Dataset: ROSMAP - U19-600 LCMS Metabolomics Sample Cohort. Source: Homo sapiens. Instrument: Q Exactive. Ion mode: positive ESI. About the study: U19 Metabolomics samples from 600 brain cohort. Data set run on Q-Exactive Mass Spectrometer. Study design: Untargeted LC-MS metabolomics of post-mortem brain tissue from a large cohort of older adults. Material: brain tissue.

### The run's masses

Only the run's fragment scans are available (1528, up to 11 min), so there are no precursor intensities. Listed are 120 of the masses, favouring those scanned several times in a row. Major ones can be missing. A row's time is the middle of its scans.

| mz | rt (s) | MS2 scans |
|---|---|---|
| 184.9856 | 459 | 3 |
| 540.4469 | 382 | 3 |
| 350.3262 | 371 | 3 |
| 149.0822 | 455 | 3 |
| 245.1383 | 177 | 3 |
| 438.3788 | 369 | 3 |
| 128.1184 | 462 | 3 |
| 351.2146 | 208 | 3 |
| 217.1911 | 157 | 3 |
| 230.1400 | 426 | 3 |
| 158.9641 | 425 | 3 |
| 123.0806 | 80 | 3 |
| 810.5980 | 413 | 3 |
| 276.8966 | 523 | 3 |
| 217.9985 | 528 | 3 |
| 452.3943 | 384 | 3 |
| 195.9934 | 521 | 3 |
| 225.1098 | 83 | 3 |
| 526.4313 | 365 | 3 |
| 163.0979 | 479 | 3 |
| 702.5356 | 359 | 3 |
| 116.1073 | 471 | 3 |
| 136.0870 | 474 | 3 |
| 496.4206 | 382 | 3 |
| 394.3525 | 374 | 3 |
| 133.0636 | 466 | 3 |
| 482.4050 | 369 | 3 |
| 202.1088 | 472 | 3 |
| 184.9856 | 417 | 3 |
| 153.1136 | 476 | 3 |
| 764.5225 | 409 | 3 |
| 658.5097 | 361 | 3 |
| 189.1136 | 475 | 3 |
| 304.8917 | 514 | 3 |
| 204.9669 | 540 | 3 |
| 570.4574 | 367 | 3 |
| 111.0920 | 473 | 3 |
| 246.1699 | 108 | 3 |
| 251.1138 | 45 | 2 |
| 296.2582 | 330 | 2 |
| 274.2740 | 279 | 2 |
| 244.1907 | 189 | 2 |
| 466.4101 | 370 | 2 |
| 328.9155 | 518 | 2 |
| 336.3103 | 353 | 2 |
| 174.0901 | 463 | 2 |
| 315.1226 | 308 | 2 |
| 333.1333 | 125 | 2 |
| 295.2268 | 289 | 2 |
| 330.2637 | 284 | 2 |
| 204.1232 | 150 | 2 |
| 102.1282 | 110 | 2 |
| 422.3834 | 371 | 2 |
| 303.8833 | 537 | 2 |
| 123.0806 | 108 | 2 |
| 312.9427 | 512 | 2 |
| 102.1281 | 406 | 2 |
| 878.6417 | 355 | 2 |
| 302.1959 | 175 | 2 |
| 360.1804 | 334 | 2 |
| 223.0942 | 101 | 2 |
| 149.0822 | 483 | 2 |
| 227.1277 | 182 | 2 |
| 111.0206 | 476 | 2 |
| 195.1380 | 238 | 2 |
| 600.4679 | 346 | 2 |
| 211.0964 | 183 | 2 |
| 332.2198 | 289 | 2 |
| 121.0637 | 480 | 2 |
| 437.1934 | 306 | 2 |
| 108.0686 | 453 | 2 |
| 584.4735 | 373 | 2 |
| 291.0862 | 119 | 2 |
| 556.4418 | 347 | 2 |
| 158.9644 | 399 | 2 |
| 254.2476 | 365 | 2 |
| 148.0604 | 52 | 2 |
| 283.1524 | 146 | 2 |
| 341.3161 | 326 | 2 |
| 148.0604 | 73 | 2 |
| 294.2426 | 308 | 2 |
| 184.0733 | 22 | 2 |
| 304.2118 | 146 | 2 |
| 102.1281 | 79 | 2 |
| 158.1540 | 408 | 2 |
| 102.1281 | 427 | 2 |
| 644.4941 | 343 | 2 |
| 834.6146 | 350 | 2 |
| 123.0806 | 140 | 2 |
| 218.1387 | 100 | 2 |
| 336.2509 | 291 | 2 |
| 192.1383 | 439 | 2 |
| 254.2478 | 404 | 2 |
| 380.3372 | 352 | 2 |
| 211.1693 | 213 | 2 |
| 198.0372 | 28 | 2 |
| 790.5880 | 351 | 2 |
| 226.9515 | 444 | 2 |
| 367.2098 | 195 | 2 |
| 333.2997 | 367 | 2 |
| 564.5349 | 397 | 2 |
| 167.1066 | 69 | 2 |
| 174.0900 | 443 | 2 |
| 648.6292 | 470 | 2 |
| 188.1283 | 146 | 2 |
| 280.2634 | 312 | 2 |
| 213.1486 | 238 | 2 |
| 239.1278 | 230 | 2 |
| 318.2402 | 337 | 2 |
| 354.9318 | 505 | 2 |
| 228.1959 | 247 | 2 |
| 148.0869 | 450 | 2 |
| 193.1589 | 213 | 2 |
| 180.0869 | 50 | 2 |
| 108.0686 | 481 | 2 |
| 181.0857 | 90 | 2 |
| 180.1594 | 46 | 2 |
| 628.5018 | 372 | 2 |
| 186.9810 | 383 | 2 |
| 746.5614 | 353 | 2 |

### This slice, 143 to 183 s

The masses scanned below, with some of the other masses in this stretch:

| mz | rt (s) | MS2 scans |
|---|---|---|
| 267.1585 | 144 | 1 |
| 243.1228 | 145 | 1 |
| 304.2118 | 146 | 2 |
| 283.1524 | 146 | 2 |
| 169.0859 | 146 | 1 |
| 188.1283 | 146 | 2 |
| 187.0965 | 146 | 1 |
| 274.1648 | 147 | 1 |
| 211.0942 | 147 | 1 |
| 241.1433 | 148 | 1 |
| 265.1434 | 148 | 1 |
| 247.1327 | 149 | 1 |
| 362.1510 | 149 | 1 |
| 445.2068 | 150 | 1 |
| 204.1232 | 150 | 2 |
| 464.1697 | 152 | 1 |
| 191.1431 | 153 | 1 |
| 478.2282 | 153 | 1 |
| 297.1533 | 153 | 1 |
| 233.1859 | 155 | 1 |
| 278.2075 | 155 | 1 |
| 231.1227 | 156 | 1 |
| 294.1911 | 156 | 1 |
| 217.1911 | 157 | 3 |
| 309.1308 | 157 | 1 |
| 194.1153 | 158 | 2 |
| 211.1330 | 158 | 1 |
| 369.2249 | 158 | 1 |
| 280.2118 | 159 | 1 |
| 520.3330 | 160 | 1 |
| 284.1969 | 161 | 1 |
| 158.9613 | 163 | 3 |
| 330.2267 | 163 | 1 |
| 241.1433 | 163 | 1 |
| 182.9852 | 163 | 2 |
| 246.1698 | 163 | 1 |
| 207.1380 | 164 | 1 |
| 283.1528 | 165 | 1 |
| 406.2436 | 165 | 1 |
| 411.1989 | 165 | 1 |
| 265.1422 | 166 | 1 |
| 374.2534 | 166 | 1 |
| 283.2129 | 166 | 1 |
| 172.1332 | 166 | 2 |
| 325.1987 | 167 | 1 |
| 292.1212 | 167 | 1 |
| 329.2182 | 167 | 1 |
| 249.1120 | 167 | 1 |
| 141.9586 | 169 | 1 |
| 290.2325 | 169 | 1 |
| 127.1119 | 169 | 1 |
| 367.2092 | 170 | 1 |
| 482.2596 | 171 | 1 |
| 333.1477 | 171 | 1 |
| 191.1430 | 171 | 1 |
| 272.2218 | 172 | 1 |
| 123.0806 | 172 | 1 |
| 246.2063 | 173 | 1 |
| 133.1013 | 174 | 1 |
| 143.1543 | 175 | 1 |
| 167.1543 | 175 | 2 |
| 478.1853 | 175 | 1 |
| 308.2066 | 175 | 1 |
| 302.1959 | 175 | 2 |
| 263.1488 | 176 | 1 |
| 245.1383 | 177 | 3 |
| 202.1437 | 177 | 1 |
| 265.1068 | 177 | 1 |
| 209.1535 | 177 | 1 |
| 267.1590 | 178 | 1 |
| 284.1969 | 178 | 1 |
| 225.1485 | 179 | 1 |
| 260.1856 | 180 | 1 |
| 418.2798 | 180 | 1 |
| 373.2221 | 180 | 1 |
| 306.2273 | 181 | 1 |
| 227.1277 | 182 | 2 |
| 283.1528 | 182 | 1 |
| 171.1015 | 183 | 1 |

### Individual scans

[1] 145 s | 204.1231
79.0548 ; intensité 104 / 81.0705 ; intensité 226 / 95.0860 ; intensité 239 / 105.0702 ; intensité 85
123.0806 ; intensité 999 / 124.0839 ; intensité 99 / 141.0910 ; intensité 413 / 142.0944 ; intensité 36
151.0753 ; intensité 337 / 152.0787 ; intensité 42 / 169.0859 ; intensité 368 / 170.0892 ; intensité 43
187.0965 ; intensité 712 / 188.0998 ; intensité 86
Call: The ion is C9H18NO4+.
Peaks:
- 187.0965 C9H15O4+ loss of NH3
- 169.0859 C9H13O3+ loss of H2O + NH3
- 151.0753 C9H11O2+ loss of 2 H2O + NH3
- 141.0910 C8H13O2+ loss of CH5NO2
- 123.0806 C8H11O+
- 105.0702 C8H9+
- 95.0860 C7H11+ loss of C2H7NO4
- 81.0705 C6H9+ loss of C3H9NO4
- 79.0548 C6H7+

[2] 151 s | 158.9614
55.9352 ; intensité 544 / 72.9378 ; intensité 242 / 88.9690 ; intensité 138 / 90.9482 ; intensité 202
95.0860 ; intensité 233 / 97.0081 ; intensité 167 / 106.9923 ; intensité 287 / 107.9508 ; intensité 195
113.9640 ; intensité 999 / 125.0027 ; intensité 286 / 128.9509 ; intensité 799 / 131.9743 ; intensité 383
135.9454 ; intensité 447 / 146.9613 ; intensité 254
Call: Likely salt cluster ion.

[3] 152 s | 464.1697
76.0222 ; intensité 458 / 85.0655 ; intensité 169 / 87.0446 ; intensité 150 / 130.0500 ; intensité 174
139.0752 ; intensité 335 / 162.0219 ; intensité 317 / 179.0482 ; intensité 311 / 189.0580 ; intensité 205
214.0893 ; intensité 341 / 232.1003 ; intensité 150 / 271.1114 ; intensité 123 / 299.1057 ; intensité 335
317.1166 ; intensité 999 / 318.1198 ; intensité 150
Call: Ion C18H30N3O9S+, likely [M+H]+ of C18H29N3O9S; structure open. Class: Carboxylic acids and derivatives.
Peaks:
- 317.1166 C13H21N2O5S+ loss of C5H9NO4
- 271.1114 C12H19N2O3S+ loss of C6H11NO6
- 232.1003 C10H18NO3S+
- 214.0893 C10H16NO2S+
- 189.0580 C8H13O3S+
- 162.0219 C5H8NO3S+
- 139.0752 C8H11O2+
- 130.0500 C5H8NO3+
- 87.0446 C4H7O2+
- 85.0655 C5H9O+
- 76.0222 C2H6NS+

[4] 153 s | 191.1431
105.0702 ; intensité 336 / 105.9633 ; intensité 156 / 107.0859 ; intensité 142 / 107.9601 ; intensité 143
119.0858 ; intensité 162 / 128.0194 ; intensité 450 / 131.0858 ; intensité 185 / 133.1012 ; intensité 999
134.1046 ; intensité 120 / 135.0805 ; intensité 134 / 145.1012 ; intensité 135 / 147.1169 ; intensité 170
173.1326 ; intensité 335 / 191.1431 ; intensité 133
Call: The ion is C13H19O+.
Peaks:
- 191.1431 precursor
- 173.1326 C13H17+ loss of H2O
- 147.1169 C11H15+ loss of C2H4O
- 145.1012 C11H13+ loss of C2H6O
- 135.0805 C9H11O+ loss of C4H8
- 133.1012 C10H13+ loss of C3H6O
- 131.0858 C10H11+ loss of C3H8O
- 119.0858 C9H11+ loss of C4H8O
- 107.0859 C8H11+ loss of C5H8O
- 105.0702 C8H9+ loss of C5H10O

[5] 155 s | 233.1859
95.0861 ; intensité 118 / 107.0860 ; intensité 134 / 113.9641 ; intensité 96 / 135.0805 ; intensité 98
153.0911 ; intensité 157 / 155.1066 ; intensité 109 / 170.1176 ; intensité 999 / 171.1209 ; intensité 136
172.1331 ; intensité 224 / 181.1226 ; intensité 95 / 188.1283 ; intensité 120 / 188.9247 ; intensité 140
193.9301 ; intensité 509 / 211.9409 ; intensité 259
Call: The ion is C11H25N2O3+. This ion alone may not settle the call.
Peaks:
- 188.1283 C9H18NO3+ loss of C2H7N
- 172.1331 C9H18NO2+ loss of C2H7NO
- 170.1176 C9H16NO2+
- 155.1066 C9H15O2+
- 107.0860 C8H11+
- 95.0861 C7H11+

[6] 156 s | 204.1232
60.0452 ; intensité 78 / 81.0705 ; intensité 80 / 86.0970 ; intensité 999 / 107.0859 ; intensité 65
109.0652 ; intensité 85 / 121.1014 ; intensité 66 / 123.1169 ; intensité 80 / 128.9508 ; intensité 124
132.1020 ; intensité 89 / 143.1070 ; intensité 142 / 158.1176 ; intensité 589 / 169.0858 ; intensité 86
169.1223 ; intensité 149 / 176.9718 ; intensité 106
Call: The ion is C9H18NO4+. Class: Carboxylic acids and derivatives.
Peaks:
- 169.0858 C9H13O3+ loss of H2O + NH3
- 158.1176 C8H16NO2+ loss of CH2O2
- 143.1070 C8H15O2+ loss of CH3NO2
- 132.1020 C6H14NO2+ loss of C3H4O2
- 109.0652 C7H9O+
- 107.0859 C8H11+
- 86.0970 C5H12N+ loss of C4H6O4
- 81.0705 C6H9+ loss of C3H9NO4
- 60.0452 C2H6NO+ loss of C7H12O3

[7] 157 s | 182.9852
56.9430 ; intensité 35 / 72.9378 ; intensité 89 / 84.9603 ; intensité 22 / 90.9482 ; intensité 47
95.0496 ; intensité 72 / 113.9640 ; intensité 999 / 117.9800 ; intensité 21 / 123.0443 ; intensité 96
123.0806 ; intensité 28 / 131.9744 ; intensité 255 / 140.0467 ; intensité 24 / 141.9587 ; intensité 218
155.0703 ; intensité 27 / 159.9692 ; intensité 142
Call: Likely inorganic or metal-containing ion.

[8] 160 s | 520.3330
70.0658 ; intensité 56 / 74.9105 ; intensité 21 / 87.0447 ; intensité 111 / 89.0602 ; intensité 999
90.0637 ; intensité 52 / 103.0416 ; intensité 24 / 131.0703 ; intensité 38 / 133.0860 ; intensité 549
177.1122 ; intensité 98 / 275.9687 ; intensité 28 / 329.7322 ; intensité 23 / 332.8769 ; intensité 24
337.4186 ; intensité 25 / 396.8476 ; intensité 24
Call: The ion is C22H50NO12+. Class: Organooxygen compounds.
Peaks:
- 177.1122 C8H17O4+
- 133.0860 C6H13O3+
- 89.0602 C4H9O2+
- 87.0447 C4H7O2+

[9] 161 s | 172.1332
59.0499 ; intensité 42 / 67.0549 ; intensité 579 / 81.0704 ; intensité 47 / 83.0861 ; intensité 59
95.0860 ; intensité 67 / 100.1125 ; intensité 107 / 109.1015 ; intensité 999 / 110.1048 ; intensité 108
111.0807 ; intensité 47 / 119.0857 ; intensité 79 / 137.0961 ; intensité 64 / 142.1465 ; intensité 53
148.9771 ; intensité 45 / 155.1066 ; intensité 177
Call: Ion C9H18NO2+, likely [M+NH4]+ of C9H14O2; structure open.
Peaks:
- 155.1066 C9H15O2+ loss of NH3
- 137.0961 C9H13O+ loss of H2O + NH3
- 119.0857 C9H11+ loss of 2 H2O + NH3
- 111.0807 C7H11O+ loss of C2H7NO
- 109.1015 C8H13+ loss of CH5NO2
- 95.0860 C7H11+ loss of C2H7NO2
- 83.0861 C6H11+ loss of C3H7NO2
- 81.0704 C6H9+ loss of C3H9NO2
- 67.0549 C5H7+ loss of C4H11NO2
- 59.0499 C3H7O+ loss of C6H11NO

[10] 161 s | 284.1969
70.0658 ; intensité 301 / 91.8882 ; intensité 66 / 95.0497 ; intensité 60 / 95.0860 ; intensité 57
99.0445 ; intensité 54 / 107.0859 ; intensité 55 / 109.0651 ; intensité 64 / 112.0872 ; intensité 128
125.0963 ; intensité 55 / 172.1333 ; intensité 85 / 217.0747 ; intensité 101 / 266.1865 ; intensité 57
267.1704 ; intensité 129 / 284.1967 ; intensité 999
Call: Tentative composition C14H26N3O3+.
Peaks:
- 284.1967 precursor
- 267.1704 C14H23N2O3+ loss of NH3
- 266.1865 C14H24N3O2+ loss of H2O
- 172.1333 C9H18NO2+ loss of C5H8N2O
- 125.0963 C8H13O+ loss of C6H13N3O2
- 112.0872 C5H10N3+ loss of C9H16O3
- 109.0651 C7H9O+ loss of C7H17N3O2
- 107.0859 C8H11+ loss of C6H15N3O3
- 99.0445 C5H7O2+ loss of C9H19N3O
- 95.0860 C7H11+ loss of C7H15N3O3
- 95.0497 C6H7O+ loss of C8H19N3O2
- 70.0658 C4H8N+

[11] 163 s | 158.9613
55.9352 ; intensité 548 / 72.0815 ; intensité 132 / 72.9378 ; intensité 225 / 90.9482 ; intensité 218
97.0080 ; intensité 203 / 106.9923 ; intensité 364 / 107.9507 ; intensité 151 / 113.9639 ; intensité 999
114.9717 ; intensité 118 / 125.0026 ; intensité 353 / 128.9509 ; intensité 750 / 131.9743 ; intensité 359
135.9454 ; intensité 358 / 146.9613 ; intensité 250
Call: Likely salt cluster ion.

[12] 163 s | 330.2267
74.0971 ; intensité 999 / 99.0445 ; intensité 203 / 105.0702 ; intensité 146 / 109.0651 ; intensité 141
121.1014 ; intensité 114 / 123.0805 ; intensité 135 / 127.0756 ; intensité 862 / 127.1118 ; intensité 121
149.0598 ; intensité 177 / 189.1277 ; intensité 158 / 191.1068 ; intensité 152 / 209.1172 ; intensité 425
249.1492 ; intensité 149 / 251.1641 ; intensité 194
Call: Tentative composition C17H32NO5+. This scan alone may not settle the call.
Peaks:
- 251.1641 C15H23O3+
- 249.1492 C15H21O3+
- 149.0598 C9H9O2+
- 127.1118 C8H15O+
- 127.0756 C7H11O2+
- 123.0805 C8H11O+
- 121.1014 C9H13+
- 109.0651 C7H9O+
- 105.0702 C8H9+
- 99.0445 C5H7O2+

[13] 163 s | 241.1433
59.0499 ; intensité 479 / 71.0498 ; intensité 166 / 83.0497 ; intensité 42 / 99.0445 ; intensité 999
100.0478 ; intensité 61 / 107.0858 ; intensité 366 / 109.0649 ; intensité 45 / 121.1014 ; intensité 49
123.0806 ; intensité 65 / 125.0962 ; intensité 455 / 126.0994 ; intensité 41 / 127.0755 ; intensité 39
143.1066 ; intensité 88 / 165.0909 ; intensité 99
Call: Ion C13H21O4+, likely [M+H]+ of C13H20O4; structure open.
Candidates for C13H20O4 [M+H]+, with the chance of each:
- 6,6-dimethylundecane-2,5,7,10-tetrone, CC(=O)CCC(=O)C(C)(C)C(=O)CCC(C)=O (in silico) (0.13)
- tridecane-2,5,9,12-tetrone, CC(=O)CCC(=O)CCCC(=O)CCC(C)=O (0.08)
- CC12CCC3(OO1)C(C)(C)CCC(=O)C3(C)O2 (0.03)
- other (0.76)
Peaks:
- 165.0909 C10H13O2+ loss of C3H8O2
- 143.1066 C8H15O2+ loss of C5H6O2
- 125.0962 C8H13O+ loss of C5H8O3
- 123.0806 C8H11O+ loss of C5H10O3
- 121.1014 C9H13+ loss of C4H8O4
- 109.0649 C7H9O+ loss of C6H12O3
- 107.0858 C8H11+ loss of C5H10O4
- 99.0445 C5H7O2+ loss of C8H14O2
- 83.0497 C5H7O+ loss of C8H14O3
- 71.0498 C4H7O+ loss of C9H14O3
- 59.0499 C3H7O+ loss of C10H14O3

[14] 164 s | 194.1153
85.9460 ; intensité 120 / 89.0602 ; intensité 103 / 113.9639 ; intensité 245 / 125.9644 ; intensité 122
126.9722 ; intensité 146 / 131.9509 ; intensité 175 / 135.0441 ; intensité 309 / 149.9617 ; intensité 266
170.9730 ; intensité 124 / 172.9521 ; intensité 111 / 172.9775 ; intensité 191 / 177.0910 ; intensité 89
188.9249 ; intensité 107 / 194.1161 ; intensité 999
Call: Likely inorganic or metal-containing ion. This scan alone may not settle the call.

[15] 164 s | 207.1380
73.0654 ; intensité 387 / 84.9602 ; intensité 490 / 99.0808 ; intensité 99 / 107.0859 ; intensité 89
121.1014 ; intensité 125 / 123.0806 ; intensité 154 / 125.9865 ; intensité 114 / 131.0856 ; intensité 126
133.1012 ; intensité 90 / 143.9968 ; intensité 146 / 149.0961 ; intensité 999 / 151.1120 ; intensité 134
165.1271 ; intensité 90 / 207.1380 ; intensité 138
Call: The ion is C13H19O2+. May be an in-source fragment.
Peaks:
- 207.1380 precursor
- 165.1271 C11H17O+ loss of C2H2O
- 151.1120 C10H15O+ loss of C3H4O
- 149.0961 C10H13O+ loss of C3H6O
- 133.1012 C10H13+ loss of C3H6O2
- 131.0856 C10H11+ loss of C3H8O2
- 123.0806 C8H11O+ loss of C5H8O
- 121.1014 C9H13+ loss of C4H6O2
- 107.0859 C8H11+ loss of C5H8O2
- 99.0808 C6H11O+ loss of C7H8O
- 73.0654 C4H9O+ loss of C9H10O

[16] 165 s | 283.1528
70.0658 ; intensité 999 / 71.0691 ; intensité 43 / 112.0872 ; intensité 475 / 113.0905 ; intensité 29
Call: Fragments with one fitting formula: 112.0872 C5H10N3+, 70.0658 C4H8N+. Possible markers: 70.0658 (proline immonium). No confident formula. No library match.

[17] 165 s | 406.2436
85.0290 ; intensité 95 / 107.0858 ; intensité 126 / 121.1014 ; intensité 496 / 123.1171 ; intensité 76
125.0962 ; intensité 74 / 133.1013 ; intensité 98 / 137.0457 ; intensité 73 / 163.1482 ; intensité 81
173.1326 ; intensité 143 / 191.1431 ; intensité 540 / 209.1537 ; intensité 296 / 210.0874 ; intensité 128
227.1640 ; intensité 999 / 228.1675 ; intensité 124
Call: Ion C19H36NO8+, likely [M+NH4]+ of C19H32O8; structure open.
Peaks:
- 227.1640 C13H23O3+ loss of C6H13NO5
- 209.1537 C13H21O2+ loss of C6H15NO6
- 191.1431 C13H19O+
- 173.1326 C13H17+
- 163.1482 C12H19+
- 137.0457 C4H9O5+
- 133.1013 C10H13+
- 125.0962 C8H13O+
- 123.1171 C9H15+
- 121.1014 C9H13+
- 107.0858 C8H11+
- 85.0290 C4H5O2+

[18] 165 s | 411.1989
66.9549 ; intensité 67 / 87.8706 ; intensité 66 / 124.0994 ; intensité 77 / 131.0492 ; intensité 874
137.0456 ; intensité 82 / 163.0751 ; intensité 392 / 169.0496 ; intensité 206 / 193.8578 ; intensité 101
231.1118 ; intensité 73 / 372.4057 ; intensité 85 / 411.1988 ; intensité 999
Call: Comes out with scan 17, and together they fit one molecule, C19H32O8, as [M+NH4]+ there and [M+Na]+ here. The ion is then C19H32NaO8+.
Peaks:
- 411.1988 precursor
- 169.0496 C8H9O4+
- 163.0751 C10H11O2+
- 137.0456 C4H9O5+
- 131.0492 C9H7O+

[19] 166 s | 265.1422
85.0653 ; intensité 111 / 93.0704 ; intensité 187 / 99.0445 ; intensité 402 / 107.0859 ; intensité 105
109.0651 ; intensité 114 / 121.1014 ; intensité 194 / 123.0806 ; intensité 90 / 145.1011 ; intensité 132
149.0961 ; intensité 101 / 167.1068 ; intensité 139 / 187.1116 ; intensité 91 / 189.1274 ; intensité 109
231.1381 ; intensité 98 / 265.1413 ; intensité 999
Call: Fragments with one fitting formula: 149.0961 C10H13O+, 123.0806 C8H11O+, 121.1014 C9H13+, 109.0651 C7H9O+, 107.0859 C8H11+, 99.0445 C5H7O2+, 93.0704 C7H9+, 85.0653 C5H9O+. No confident formula. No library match.

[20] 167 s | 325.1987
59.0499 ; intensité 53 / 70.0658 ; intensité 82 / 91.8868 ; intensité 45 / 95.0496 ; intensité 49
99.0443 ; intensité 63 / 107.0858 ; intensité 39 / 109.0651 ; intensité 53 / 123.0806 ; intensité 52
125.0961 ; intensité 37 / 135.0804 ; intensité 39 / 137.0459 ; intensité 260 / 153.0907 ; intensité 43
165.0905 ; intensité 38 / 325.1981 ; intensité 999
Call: Fragments with one fitting formula: 137.0459 C5H5N4O+, 125.0961 C8H13O+, 123.0806 C8H11O+, 109.0651 C7H9O+, 107.0858 C8H11+, 99.0443 C5H7O2+, 95.0496 C6H7O+. No confident formula. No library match.

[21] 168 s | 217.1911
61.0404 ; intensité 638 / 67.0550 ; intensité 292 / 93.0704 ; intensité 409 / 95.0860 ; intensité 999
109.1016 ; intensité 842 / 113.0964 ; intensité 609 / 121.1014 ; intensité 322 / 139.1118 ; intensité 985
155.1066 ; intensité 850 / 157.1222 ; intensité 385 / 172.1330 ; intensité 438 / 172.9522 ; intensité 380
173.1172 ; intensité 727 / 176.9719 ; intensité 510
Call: Tentative composition C11H25N2O2+. This ion alone may not settle the call.
Peaks:
- 172.1330 C9H18NO2+ loss of C2H7N
- 157.1222 C9H17O2+ loss of C2H8N2
- 139.1118 C9H15O+
- 121.1014 C9H13+
- 113.0964 C7H13O+ loss of C4H12N2O
- 109.1016 C8H13+
- 95.0860 C7H11+
- 93.0704 C7H9+
- 67.0550 C5H7+

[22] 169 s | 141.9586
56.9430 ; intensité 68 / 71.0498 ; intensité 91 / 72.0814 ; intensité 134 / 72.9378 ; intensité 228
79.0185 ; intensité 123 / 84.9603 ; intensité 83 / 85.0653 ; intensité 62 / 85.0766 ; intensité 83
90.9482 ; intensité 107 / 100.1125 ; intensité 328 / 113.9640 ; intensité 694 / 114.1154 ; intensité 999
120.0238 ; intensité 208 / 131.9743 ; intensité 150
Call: Reads as iron adduct ion (FeC3H4NO2+). This scan alone may not settle the call.

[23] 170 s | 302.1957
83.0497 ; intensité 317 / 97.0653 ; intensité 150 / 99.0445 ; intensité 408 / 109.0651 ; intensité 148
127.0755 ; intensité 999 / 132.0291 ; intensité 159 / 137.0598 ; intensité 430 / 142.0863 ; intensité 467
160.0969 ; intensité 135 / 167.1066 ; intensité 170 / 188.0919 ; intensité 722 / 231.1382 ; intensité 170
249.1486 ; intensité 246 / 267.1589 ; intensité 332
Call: The ion is C15H28NO5+.
Peaks:
- 267.1589 C15H23O4+ loss of H2O + NH3
- 249.1486 C15H21O3+ loss of 2 H2O + NH3
- 231.1382 C15H19O2+
- 188.0919 C8H14NO4+ loss of C7H14O
- 167.1066 C10H15O2+ loss of C5H13NO3
- 160.0969 C7H14NO3+ loss of C8H14O2
- 137.0598 C8H9O2+
- 127.0755 C7H11O2+ loss of C8H17NO3
- 109.0651 C7H9O+ loss of C8H19NO4
- 99.0445 C5H7O2+
- 97.0653 C6H9O+
- 83.0497 C5H7O+

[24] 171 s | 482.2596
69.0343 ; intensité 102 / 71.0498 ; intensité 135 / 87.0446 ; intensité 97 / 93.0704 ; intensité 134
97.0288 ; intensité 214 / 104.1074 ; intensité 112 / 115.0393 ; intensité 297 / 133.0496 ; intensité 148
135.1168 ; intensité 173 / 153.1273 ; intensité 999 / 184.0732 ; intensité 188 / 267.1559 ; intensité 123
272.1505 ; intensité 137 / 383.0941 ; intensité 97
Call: Ion C21H40NO11+, likely [M+NH4]+ of C21H36O11; structure open.
Peaks:
- 272.1505 C13H22NO5+
- 153.1273 C10H17O+
- 135.1168 C10H15+
- 133.0496 C5H9O4+
- 115.0393 C5H7O3+
- 97.0288 C5H5O2+
- 93.0704 C7H9+
- 87.0446 C4H7O2+
- 71.0498 C4H7O+
- 69.0343 C4H5O+

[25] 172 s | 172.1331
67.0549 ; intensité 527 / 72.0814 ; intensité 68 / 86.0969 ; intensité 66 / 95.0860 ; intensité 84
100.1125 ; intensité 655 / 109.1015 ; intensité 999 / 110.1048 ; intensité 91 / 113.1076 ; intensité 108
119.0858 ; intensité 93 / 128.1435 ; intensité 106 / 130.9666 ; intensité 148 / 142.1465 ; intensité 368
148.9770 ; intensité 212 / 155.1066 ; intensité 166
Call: The ion is C9H18NO2+.
Peaks:
- 155.1066 C9H15O2+ loss of NH3
- 119.0858 C9H11+ loss of 2 H2O + NH3
- 109.1015 C8H13+ loss of CH5NO2
- 95.0860 C7H11+ loss of C2H7NO2
- 67.0549 C5H7+ loss of C4H11NO2

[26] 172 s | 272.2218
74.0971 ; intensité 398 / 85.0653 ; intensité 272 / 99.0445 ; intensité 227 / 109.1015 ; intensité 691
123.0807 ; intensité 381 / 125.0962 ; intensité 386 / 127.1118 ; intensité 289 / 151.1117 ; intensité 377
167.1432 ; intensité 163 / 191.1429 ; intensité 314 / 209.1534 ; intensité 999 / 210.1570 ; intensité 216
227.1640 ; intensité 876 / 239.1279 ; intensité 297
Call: The ion is C15H30NO3+.
Peaks:
- 227.1640 C13H23O3+ loss of C2H7N
- 209.1534 C13H21O2+
- 191.1429 C13H19O+
- 167.1432 C11H19O+ loss of C4H11NO2
- 127.1118 C8H15O+ loss of C7H15NO2
- 125.0962 C8H13O+ loss of C7H17NO2
- 123.0807 C8H11O+
- 109.1015 C8H13+ loss of C7H17NO3
- 99.0445 C5H7O2+ loss of C10H23NO
- 85.0653 C5H9O+ loss of C10H21NO2

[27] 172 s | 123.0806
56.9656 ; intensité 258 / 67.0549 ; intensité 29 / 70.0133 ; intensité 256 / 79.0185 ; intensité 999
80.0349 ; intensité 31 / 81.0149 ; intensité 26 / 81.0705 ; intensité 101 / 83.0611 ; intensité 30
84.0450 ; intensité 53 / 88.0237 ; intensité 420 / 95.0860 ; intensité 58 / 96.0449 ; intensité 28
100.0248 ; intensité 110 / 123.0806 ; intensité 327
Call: Ion C8H11O+, likely [M+H]+ of C8H10O; structure open.
Peaks:
- 123.0806 precursor
- 95.0860 C7H11+ loss of CO
- 81.0705 C6H9+ loss of C2H2O
- 79.0185 C5H3O+ loss of C3H8

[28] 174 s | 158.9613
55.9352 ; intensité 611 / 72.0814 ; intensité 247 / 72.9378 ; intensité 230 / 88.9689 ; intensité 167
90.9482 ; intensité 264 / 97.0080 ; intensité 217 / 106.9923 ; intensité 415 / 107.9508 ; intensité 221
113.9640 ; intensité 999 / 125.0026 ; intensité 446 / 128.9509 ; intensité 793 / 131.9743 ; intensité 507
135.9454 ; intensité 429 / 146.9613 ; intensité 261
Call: Likely salt cluster ion.

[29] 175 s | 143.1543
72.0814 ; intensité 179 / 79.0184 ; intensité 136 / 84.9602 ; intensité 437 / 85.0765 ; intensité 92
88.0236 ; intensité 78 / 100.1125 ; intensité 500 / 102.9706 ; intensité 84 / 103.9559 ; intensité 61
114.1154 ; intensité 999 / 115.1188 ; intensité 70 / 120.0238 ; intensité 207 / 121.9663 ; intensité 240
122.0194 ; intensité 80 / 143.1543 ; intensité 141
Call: Ion C8H19N2+, likely [M+H]+ of C8H18N2; structure open.
Peaks:
- 143.1543 precursor
- 100.1125 C6H14N+ loss of C2H5N
- 85.0765 C4H9N2+ loss of C4H10
- 72.0814 C4H10N+ loss of C4H9N

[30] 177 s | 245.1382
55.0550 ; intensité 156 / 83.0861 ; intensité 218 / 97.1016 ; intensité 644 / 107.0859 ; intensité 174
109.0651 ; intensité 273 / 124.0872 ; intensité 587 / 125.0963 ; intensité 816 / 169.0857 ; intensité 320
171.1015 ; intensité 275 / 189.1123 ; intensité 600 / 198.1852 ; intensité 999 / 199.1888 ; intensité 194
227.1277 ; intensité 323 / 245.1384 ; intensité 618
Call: The ion is C12H21O5+.
Peaks:
- 245.1384 precursor
- 227.1277 C12H19O4+ loss of H2O
- 189.1123 C9H17O4+ loss of C3H4O
- 171.1015 C9H15O3+ loss of C3H6O2
- 169.0857 C9H13O3+ loss of C3H8O2
- 125.0963 C8H13O+ loss of C4H8O4
- 109.0651 C7H9O+ loss of C5H12O4
- 107.0859 C8H11+ loss of C4H10O5
- 97.1016 C7H13+ loss of C5H8O5
- 83.0861 C6H11+ loss of C6H10O5
- 55.0550 C4H7+ loss of C8H14O5

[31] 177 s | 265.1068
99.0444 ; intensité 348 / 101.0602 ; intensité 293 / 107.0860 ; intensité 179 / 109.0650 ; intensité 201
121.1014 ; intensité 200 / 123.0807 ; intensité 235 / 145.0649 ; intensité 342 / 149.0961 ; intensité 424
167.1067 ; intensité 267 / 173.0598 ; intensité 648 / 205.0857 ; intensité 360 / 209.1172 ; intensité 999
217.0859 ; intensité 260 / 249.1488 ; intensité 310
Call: The ion is C14H17O5+.
Peaks:
- 217.0859 C13H13O3+ loss of CH4O2
- 209.1172 C12H17O3+ loss of C2O2
- 205.0857 C12H13O3+ loss of C2H4O2
- 173.0598 C11H9O2+ loss of C3H8O3
- 167.1067 C10H15O2+ loss of C4H2O3
- 149.0961 C10H13O+ loss of C4H4O4
- 145.0649 C10H9O+ loss of C4H8O4
- 123.0807 C8H11O+ loss of C6H6O4
- 121.1014 C9H13+ loss of C5H4O5
- 109.0650 C7H9O+ loss of C7H8O4
- 107.0860 C8H11+ loss of C6H6O5
- 101.0602 C5H9O2+ loss of C9H8O3
- 99.0444 C5H7O2+ loss of C9H10O3

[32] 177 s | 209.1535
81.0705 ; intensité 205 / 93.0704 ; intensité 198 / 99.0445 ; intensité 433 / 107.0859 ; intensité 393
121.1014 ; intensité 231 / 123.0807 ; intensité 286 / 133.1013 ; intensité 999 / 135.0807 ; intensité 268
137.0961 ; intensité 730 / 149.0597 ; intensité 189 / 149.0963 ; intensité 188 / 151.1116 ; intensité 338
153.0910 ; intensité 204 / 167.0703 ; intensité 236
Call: The ion is C13H21O2+.
Peaks:
- 153.0910 C9H13O2+ loss of C4H8
- 151.1116 C10H15O+ loss of C3H6O
- 149.0963 C10H13O+ loss of C3H8O
- 137.0961 C9H13O+ loss of C4H8O
- 135.0807 C9H11O+ loss of C4H10O
- 133.1013 C10H13+ loss of C3H8O2
- 123.0807 C8H11O+ loss of C5H10O
- 121.1014 C9H13+ loss of C4H8O2
- 107.0859 C8H11+ loss of C5H10O2
- 99.0445 C5H7O2+ loss of C8H14
- 93.0704 C7H9+ loss of C6H12O2
- 81.0705 C6H9+ loss of C7H12O2

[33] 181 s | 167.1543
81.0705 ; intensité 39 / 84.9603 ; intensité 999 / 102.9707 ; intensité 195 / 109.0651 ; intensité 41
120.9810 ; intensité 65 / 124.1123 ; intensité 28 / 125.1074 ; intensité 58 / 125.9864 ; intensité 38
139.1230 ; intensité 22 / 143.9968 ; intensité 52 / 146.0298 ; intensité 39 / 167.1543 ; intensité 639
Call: Tentative composition C10H19N2+. The call may need more than this one scan. Much of the strong signal is not assigned to this ion.

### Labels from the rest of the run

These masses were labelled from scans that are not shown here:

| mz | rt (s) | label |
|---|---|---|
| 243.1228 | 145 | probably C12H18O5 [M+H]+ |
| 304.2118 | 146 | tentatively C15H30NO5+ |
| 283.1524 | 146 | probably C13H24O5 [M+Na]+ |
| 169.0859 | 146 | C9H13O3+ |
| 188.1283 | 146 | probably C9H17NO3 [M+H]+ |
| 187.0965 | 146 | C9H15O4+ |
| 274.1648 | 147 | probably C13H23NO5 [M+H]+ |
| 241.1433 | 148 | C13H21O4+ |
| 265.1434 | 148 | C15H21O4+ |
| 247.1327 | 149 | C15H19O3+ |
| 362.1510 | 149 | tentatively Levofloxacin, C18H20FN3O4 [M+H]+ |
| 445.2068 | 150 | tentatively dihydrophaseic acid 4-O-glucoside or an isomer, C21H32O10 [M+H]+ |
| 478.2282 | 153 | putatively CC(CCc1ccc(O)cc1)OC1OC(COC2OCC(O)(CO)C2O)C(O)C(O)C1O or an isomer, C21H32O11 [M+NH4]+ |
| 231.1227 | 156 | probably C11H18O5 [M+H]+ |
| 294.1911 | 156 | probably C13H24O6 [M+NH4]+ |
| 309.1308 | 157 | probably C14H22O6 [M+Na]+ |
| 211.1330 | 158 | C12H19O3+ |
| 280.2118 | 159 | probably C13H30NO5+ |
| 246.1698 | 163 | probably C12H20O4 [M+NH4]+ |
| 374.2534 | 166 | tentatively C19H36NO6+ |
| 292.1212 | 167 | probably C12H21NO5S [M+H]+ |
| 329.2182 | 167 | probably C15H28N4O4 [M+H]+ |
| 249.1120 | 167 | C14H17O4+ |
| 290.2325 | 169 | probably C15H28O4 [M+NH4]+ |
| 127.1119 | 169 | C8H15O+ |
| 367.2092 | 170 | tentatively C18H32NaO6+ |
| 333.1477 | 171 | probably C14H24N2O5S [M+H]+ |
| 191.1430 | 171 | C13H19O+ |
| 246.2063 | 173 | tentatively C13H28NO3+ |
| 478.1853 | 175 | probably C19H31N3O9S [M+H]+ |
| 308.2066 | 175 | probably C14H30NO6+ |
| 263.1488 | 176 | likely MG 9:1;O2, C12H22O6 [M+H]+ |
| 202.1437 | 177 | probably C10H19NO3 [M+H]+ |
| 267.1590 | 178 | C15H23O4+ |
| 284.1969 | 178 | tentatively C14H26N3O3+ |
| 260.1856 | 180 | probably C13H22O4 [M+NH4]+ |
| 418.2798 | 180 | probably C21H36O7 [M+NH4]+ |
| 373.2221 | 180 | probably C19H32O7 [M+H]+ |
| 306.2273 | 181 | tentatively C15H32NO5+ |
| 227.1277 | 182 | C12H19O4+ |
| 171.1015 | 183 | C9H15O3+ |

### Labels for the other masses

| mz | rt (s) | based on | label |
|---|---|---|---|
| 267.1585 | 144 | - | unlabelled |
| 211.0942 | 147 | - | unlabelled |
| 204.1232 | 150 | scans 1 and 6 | C9H18NO4+ |
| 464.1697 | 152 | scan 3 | probably C18H29N3O9S [M+H]+ |
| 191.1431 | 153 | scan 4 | C13H19O+ |
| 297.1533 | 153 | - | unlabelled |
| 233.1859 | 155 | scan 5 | probably C11H25N2O3+ |
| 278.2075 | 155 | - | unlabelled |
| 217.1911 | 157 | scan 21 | tentatively C11H25N2O2+ |
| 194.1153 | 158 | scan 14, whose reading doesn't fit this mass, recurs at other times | unlabelled (perhaps background, or a peak's tail) |
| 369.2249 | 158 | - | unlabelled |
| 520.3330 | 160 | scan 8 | C22H50NO12+ |
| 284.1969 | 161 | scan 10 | tentatively C14H26N3O3+ |
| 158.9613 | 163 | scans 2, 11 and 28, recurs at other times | probably a salt cluster ion (perhaps background, or a peak's tail) |
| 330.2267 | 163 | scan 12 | tentatively C17H32NO5+ |
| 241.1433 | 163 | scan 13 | probably C13H20O4 [M+H]+ |
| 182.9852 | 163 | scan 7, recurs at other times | probably an inorganic or metal-containing ion (perhaps background, or a peak's tail) |
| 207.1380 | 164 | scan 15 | C13H19O2+ |
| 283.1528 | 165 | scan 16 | unlabelled |
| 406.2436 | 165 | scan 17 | probably C19H32O8 [M+NH4]+ |
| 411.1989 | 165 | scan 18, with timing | probably [M+Na]+ of the molecule that gives 406.2436 (C19H32O8) |
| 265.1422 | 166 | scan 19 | unlabelled |
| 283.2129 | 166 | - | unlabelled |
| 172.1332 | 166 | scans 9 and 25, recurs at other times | probably C9H14O2 [M+NH4]+ (perhaps background, or a peak's tail) |
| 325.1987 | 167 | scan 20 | unlabelled |
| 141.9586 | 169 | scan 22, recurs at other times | probably an iron adduct ion (perhaps background, or a peak's tail) |
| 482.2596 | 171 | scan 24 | probably C21H36O11 [M+NH4]+ |
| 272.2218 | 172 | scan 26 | C15H30NO3+ |
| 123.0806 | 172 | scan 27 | probably C8H10O [M+H]+ |
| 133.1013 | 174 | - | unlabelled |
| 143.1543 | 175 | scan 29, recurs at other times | probably C8H18N2 [M+H]+ (perhaps background, or a peak's tail) |
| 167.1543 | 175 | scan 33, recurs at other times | tentatively C10H19N2+ (the spectrum may be mixed) (perhaps background, or a peak's tail) |
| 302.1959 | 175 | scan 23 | C15H28NO5+ |
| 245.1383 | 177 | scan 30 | C12H21O5+ |
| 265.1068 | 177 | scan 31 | C14H17O5+ |
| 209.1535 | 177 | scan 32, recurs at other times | C13H21O2+ (perhaps background, or a peak's tail) |
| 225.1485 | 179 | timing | probably [M+H-H2O]+ of the molecule that gives 260.1856 (C13H22O4) |
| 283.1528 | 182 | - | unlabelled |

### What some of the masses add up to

- At 165 s, 2 masses probably come from one molecule, C19H32O8: 406.2436 [M+NH4]+ and 411.1989 [M+Na]+.
- At 180 s, 2 masses probably come from one molecule, C13H22O4: 260.1856 [M+NH4]+ and 225.1485 [M+H-H2O]+.